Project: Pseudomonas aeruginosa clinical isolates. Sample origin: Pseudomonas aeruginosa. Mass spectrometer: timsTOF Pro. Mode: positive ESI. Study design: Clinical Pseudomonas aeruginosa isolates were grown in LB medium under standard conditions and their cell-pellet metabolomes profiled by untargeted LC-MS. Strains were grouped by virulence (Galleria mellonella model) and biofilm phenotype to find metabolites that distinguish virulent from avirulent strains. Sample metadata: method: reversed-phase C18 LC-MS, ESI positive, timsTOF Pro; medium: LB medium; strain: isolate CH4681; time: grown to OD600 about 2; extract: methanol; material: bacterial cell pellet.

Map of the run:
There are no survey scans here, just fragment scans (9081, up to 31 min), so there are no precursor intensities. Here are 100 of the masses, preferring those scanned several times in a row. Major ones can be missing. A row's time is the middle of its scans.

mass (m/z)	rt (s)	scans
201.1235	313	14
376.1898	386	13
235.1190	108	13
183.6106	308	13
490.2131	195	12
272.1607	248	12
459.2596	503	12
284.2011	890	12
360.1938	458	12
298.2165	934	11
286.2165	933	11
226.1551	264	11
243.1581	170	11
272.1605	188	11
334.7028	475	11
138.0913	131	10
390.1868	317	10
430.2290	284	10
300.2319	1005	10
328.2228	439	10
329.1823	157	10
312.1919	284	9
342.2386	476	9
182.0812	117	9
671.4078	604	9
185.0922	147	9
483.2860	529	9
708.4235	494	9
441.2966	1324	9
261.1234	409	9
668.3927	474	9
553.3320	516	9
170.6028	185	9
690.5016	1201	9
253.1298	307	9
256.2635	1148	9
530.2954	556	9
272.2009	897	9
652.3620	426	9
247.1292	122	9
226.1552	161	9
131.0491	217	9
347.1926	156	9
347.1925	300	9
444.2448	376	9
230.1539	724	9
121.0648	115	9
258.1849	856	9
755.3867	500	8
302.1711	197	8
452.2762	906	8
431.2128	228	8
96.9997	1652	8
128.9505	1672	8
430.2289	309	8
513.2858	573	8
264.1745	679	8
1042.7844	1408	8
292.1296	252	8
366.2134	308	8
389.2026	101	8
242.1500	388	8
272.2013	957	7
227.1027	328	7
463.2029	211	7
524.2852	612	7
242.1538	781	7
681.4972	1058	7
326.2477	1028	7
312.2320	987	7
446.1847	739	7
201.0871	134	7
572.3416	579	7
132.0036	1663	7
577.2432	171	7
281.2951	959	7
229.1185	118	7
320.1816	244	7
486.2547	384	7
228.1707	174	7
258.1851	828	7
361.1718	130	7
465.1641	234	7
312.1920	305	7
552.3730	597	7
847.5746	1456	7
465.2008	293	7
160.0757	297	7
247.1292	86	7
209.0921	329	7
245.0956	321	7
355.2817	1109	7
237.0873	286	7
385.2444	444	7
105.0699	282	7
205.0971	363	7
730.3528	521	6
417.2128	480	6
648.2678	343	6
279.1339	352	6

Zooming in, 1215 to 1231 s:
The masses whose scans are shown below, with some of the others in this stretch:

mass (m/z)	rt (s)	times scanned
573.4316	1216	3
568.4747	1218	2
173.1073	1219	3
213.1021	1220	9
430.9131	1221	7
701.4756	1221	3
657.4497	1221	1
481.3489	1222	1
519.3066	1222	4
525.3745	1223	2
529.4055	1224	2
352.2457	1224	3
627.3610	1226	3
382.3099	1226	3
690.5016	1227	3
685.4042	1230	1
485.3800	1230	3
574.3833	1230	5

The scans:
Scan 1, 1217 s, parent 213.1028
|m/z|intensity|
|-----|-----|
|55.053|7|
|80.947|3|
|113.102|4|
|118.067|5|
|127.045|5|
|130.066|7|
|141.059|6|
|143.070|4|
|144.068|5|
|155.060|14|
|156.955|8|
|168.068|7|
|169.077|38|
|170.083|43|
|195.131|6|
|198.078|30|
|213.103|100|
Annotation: Likely formula C13H12N2O ([M+H]+, ion C13H13N2O+). This scan alone may not settle the call. Confidence 0.86.
Annotated peaks: 213.103 = C13H13N2O+ (precursor); 198.078 = C12H10N2O+•; 170.083 = C11H10N2+•; 169.077 = C11H9N2+ (C2H4O lost); 168.068 = C11H8N2+•; 155.060 = C10H7N2+ (C3H6O lost); 144.068 = C9H8N2+•; 130.066 = C9H8N+ (C4H5NO lost)
Chance of each structure for C13H12N2O [M+H]+: 0.35 Harmine, COc1ccc2c(c1)[nH]c1c(C)nccc12; 0.10 6-Methoxyharman, COc1ccc2[nH]c3c(C)nccc3c2c1; 0.55 something else

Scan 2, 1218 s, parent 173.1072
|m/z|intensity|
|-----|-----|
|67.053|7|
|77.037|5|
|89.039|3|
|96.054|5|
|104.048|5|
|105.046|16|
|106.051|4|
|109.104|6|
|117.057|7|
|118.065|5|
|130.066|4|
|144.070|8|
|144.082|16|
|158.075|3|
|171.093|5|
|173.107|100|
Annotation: The ion is C11H13N2+.

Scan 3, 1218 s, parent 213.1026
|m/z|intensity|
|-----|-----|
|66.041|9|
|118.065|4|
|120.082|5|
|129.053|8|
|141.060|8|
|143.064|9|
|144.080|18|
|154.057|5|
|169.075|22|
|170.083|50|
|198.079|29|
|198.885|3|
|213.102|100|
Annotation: [M+H]+ of C13H12N2O, probably Harmine, COc1ccc2c(c1)[nH]c1c(C)nccc12. Confidence 0.83.
Annotated peaks: 213.102 = C13H13N2O+ (precursor); 198.079 = C12H10N2O+•; 170.083 = C11H10N2+•; 169.075 = C11H9N2+ (C2H4O lost); 144.080 = C10H10N+ (C3H3NO lost); 120.082 = C8H10N+ (C5H3NO lost); 118.065 = C8H8N+ (C5H5NO lost)
Chance of each structure for C13H12N2O [M+H]+: 0.83 Harmine, COc1ccc2c(c1)[nH]c1c(C)nccc12; 0.17 something else

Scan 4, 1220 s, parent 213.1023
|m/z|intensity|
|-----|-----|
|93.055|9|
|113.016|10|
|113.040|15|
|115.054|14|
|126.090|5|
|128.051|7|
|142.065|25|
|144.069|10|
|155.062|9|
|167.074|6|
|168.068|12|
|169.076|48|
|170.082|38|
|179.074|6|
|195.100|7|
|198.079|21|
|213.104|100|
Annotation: Fragments with one fitting formula: 142.065 C10H8N+, 115.054 C9H7+.

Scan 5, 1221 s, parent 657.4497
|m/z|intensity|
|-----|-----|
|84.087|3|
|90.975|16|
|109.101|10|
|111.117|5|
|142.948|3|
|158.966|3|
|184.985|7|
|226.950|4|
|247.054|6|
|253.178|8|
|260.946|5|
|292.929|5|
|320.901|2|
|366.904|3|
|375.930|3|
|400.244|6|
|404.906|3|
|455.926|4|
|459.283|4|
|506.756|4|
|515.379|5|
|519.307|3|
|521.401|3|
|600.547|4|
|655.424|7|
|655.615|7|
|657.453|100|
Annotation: Fragments with one fitting formula: 111.117 C8H15+, 109.101 C8H13+.

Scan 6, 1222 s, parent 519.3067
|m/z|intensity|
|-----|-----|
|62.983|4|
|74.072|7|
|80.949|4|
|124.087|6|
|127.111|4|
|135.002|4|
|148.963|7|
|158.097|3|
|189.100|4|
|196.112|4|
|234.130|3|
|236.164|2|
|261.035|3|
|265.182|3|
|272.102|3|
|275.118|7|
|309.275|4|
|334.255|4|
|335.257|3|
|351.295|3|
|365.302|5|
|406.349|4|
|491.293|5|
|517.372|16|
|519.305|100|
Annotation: Fragments with one fitting formula: 158.097 C11H12N+, 124.087 C6H10N3+, 74.072 C2H8N3+.

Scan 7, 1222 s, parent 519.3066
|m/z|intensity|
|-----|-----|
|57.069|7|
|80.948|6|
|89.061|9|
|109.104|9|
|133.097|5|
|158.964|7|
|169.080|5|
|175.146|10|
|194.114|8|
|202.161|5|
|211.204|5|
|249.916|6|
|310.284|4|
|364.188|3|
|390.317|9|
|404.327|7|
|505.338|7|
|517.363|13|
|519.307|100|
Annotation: Fragments with one fitting formula: 133.097 C5H13N2O2+, 57.069 C4H9+.

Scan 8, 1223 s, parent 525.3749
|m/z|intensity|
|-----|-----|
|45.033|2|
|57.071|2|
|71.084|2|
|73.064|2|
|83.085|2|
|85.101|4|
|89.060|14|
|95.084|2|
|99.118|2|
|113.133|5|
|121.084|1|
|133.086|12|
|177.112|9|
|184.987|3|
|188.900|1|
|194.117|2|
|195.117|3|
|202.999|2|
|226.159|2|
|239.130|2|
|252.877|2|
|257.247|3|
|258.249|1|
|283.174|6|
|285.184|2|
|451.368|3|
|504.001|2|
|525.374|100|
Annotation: Fragments with one fitting formula: 133.086 C6H13O3+, 89.060 C4H9O2+, 85.101 C6H13+, 45.033 C2H5O+.

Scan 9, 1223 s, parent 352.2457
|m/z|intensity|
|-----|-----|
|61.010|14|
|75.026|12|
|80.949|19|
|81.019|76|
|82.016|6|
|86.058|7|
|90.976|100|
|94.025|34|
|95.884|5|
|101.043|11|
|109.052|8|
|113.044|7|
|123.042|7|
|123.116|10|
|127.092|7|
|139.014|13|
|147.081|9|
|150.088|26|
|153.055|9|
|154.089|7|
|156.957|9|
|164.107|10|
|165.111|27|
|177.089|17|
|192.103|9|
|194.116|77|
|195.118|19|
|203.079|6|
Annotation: Best ion formula, uncertain: C18H35NNaO4+. Confidence 0.62.
Annotated peaks: 194.116 = C9H17NNaO2+; 177.089 = C9H14NaO2+; 165.111 = C7H17O4+; 164.107 = C10H14NO+; 153.055 = C8H9O3+; 147.081 = C10H11O+; 123.042 = C5H8NaO2+; 94.025 = C3H5NNaO+
Chance of each structure for C18H35NO4 [M+Na]+: 0.14 CCCCCCCCC1OOC(CCCCCCCC(N)=O)O1 (in silico); 0.86 something else

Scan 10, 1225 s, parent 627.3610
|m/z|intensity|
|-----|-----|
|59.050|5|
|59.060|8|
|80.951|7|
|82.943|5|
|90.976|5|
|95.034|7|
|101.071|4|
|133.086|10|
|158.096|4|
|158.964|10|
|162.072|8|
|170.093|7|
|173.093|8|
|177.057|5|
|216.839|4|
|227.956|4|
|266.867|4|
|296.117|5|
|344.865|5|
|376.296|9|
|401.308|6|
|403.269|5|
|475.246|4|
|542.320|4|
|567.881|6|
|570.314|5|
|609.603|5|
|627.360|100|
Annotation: Fragments with one fitting formula: 170.093 C7H12N3O2+, 158.096 C11H12N+, 133.086 C6H13O3+, 101.071 C4H9N2O+, 59.060 C2H7N2+, 59.050 C3H7O+.

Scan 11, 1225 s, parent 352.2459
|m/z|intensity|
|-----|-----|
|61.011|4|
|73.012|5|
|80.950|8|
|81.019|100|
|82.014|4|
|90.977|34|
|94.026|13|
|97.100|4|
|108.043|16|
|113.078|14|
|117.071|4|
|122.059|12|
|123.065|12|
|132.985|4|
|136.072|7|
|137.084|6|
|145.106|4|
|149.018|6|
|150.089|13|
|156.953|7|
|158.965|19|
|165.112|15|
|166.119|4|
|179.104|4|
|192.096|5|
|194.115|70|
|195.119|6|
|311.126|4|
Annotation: Likely formula C18H35NO4 ([M+Na]+, ion C18H35NNaO4+). Confidence 0.70.
Annotated peaks: 194.115 = C9H17NNaO2+; 165.112 = C7H17O4+; 150.089 = C7H13NNaO+; 136.072 = C6H11NNaO+; 123.065 = C4H11O4+; 122.059 = C7H8NO+; 108.043 = C4H7NNaO+; 94.026 = C3H5NNaO+
Chance of each structure for C18H35NO4 [M+Na]+: 0.19 CCCCCCCCC1OOC(CCCCCCCC(N)=O)O1 (in silico); 0.81 something else

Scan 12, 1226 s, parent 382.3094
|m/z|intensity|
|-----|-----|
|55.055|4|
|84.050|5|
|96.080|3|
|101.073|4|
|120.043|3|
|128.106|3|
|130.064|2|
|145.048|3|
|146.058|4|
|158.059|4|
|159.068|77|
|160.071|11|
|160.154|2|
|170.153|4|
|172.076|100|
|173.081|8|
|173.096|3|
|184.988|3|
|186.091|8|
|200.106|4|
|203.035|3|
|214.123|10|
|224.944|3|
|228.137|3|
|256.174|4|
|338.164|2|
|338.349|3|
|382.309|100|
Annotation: Likely formula C26H39NO ([M+H]+, ion C26H40NO+). This scan alone may not settle the call. Confidence 0.70.
Annotated peaks: 382.309 = C26H40NO+ (precursor); 214.123 = C14H16NO+; 186.091 = C12H12NO+; 172.076 = C11H10NO+; 159.068 = C10H9NO+•

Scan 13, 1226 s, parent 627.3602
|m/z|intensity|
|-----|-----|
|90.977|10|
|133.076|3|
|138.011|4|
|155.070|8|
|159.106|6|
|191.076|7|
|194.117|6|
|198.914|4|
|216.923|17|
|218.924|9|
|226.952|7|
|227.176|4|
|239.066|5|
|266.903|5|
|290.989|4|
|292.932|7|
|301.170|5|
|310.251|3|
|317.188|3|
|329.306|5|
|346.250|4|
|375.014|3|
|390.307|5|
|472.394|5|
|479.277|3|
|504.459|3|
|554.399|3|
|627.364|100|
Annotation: Fragments with one fitting formula: 155.070 C8H11O3+, 133.076 C8H9N2+.

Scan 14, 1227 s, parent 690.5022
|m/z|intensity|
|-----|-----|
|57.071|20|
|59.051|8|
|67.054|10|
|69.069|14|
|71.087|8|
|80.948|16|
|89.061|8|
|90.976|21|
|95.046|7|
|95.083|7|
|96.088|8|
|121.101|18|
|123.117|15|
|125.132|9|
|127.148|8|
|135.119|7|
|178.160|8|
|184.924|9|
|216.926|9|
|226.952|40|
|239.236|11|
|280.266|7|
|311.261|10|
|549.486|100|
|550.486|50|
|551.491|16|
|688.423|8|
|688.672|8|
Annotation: Fragments with one fitting formula: 127.148 C9H19+, 125.132 C9H17+, 123.117 C9H15+, 121.101 C9H13+.

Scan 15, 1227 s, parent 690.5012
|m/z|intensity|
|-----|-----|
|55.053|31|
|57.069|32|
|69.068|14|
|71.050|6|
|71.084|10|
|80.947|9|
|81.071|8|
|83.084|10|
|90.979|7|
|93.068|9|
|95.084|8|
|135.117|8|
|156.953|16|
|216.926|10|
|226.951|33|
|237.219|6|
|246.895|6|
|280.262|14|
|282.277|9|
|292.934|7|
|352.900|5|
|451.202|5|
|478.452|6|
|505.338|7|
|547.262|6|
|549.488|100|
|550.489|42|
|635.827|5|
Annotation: Fragments with one fitting formula: 135.117 C10H15+.

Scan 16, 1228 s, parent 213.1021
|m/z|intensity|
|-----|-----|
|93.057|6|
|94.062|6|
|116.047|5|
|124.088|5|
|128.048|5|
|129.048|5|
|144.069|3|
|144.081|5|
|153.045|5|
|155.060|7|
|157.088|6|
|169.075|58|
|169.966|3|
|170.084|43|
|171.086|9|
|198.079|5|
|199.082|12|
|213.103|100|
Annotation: The ion is C13H13N2O+. This scan alone may not settle the call.

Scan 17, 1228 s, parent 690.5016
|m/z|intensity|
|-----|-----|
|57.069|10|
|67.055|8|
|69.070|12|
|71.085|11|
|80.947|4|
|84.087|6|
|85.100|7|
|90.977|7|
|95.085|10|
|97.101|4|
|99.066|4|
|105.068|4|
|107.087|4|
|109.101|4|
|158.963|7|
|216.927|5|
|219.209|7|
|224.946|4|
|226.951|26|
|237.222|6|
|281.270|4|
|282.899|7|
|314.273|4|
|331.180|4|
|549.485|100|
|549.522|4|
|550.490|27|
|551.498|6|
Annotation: Fragments with one fitting formula: 95.085 C7H11+, 71.085 C5H11+, 69.070 C5H9+, 67.055 C5H7+, 57.069 C4H9+.

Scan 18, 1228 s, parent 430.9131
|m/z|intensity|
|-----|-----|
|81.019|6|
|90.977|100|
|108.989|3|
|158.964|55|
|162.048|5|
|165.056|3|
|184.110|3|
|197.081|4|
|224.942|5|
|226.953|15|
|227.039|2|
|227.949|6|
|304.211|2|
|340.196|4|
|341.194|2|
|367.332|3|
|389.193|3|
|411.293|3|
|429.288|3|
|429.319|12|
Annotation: Likely salt cluster ion. Confidence 0.84.

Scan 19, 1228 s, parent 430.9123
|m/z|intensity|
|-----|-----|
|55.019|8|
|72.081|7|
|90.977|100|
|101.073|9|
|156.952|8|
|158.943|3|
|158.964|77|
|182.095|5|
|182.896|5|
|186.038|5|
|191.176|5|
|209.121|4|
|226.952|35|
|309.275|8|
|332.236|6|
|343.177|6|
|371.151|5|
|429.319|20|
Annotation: Likely salt cluster ion. Confidence 0.84.

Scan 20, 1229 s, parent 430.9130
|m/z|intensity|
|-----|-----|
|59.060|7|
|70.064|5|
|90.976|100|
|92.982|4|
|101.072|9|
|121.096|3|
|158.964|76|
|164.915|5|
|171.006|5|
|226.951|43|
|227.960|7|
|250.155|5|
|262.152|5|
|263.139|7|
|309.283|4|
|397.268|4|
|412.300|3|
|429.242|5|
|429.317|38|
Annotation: Likely salt cluster ion. Confidence 0.84.

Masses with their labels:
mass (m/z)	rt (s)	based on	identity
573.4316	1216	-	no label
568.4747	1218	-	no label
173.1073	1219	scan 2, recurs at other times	probably C11H13N2+ (perhaps background, or a peak's tail)
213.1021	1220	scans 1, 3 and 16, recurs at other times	likely Harmine, C13H12N2O [M+H]+ (perhaps background, or a peak's tail)
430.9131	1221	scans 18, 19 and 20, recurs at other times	probably a salt cluster ion (perhaps background, or a peak's tail)
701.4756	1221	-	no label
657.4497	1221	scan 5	no label
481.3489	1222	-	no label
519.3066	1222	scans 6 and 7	no label
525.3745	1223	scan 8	no label
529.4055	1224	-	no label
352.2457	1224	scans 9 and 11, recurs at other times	probably C18H35NO4 [M+Na]+ (perhaps background, or a peak's tail)
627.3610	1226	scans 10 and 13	no label
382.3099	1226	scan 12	probably C26H39NO [M+H]+
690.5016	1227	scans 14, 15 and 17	no label
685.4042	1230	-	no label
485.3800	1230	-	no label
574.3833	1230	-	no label